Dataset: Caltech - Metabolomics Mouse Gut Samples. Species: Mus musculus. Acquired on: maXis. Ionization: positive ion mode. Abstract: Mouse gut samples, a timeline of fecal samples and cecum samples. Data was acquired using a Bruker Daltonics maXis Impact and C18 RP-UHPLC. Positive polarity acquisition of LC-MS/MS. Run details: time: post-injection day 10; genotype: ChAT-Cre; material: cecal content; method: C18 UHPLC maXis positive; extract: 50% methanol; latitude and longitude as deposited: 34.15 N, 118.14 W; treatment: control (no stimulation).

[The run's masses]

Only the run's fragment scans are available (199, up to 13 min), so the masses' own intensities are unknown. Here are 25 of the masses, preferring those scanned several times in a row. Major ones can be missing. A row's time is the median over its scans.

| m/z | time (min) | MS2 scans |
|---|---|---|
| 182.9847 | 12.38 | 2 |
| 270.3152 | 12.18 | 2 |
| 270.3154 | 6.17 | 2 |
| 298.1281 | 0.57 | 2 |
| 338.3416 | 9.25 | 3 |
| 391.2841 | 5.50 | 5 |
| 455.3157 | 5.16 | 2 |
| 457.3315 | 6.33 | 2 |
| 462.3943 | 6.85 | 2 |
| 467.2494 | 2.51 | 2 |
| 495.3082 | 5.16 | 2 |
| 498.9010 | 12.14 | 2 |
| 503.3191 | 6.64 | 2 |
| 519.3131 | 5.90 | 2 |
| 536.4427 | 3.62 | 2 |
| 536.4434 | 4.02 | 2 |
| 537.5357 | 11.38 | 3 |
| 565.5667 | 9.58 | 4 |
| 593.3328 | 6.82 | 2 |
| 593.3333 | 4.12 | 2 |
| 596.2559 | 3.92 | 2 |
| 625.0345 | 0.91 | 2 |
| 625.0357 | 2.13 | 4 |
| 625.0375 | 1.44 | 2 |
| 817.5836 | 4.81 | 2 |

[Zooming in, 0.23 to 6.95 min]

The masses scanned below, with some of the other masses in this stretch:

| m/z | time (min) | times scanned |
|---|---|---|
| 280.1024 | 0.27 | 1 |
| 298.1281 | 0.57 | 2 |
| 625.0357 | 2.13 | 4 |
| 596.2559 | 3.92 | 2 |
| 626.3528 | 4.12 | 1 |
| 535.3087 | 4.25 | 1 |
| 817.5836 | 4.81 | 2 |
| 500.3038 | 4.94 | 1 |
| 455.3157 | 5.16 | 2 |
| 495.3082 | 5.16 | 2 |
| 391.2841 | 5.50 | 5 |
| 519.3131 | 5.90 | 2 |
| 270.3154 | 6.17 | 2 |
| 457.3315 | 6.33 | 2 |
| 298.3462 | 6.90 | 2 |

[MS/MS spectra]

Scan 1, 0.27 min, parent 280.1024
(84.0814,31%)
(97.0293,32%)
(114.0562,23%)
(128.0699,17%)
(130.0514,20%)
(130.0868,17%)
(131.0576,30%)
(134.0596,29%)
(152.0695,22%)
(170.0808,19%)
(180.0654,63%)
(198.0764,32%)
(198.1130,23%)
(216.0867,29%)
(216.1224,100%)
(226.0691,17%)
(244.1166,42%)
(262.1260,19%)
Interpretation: C10H18NO8+; most likely C10H17NO8 as [M+H]+. No structure assigned. Confidence 0.89.
Assigned peaks: 84.0814: C5H10N+ (C5H8O8 lost); 97.0293: C5H5O2+ (C5H13NO6 lost); 128.0699: C6H10NO2+ (C4H8O6 lost); 130.0868: C6H12NO2+ (C4H6O6 lost); 134.0596: C8H8NO+; 170.0808: C8H12NO3+ (C2H6O5 lost); 180.0654: C9H10NO3+; 198.0764: C9H12NO4+; 216.0867: C9H14NO5+ (CH2O2 + H2O lost)

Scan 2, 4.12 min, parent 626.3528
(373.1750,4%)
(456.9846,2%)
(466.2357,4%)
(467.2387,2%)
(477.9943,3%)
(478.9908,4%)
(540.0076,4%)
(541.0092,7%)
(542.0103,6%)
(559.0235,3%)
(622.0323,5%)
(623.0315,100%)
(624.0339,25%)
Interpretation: Ion formula C32H52NO11+; adduct and structure open. Some main peaks are unassigned, so the spectrum may be mixed.

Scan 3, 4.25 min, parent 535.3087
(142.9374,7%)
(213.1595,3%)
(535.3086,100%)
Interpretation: Ion formula C24H48NaO11+; adduct and structure open. Another ion of the same compound would help confirm this.

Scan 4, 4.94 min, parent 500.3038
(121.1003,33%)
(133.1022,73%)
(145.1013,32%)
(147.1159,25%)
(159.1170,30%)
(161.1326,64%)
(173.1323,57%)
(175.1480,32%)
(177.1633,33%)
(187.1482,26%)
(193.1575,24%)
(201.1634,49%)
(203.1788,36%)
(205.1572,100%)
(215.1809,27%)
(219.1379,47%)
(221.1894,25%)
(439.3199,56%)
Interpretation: Ion formula probably C26H46NO6S+. Confidence 0.84.
Assigned peaks: 133.1022: C10H13+; 145.1013: C11H13+; 159.1170: C12H15+; 161.1326: C12H17+; 173.1323: C13H17+; 175.1480: C13H19+; 177.1633: C13H21+; 187.1482: C14H19+; 201.1634: C15H21+; 203.1788: C15H23+; 219.1379: C14H19O2+; 221.1894: C15H25O+
Candidates for C26H45NO6S [M+H]+, with the chance of each: Taurodeoxycholic acid, CC(CCC(=O)NCCS(=O)(=O)O)C1CCC2C3CCC4CC(O)CCC4(C)C3CC(O)C12C: 11%; none of these: 89%

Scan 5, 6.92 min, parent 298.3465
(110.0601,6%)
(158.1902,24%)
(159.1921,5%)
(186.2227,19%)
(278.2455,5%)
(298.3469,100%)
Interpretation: Ion formula probably C20H44N+. The call may need more than this one scan. Confidence 0.63.
Assigned peaks: 158.1902: C10H24N+ (C10H20 lost); 186.2227: C12H28N+ (C8H16 lost); 298.3469: precursor

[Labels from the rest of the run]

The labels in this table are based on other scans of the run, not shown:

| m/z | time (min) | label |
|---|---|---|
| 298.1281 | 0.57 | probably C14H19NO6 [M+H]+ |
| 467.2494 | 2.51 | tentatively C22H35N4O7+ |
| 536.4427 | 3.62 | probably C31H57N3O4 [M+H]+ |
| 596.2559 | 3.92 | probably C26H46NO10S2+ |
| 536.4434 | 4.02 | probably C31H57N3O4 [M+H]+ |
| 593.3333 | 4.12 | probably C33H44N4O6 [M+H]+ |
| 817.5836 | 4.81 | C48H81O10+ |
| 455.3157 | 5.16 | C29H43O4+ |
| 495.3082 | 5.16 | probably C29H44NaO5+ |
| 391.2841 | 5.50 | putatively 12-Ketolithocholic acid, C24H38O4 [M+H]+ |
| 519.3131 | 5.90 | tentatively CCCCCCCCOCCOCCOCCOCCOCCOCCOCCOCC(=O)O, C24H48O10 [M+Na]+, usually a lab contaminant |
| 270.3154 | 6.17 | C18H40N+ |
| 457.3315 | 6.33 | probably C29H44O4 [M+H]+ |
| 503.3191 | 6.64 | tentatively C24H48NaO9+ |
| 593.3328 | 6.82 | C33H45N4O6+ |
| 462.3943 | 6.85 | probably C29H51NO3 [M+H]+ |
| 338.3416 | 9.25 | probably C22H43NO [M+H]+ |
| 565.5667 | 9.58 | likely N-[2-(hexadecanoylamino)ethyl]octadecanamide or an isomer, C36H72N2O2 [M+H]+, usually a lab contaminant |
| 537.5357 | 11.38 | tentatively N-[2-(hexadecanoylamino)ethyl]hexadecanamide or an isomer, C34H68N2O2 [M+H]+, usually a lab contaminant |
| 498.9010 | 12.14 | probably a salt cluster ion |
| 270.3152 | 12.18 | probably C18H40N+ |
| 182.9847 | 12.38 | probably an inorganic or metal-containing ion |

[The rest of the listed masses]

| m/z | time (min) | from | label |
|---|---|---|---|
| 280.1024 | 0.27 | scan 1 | probably C10H17NO8 [M+H]+ |
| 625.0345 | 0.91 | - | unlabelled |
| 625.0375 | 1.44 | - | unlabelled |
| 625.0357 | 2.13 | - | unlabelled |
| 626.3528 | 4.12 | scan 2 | probably C32H52NO11+ (the spectrum may be mixed) |
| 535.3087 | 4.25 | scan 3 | probably C24H48NaO11+ |
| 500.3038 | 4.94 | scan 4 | tentatively C26H46NO6S+ |
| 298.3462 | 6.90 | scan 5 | tentatively C20H44N+ |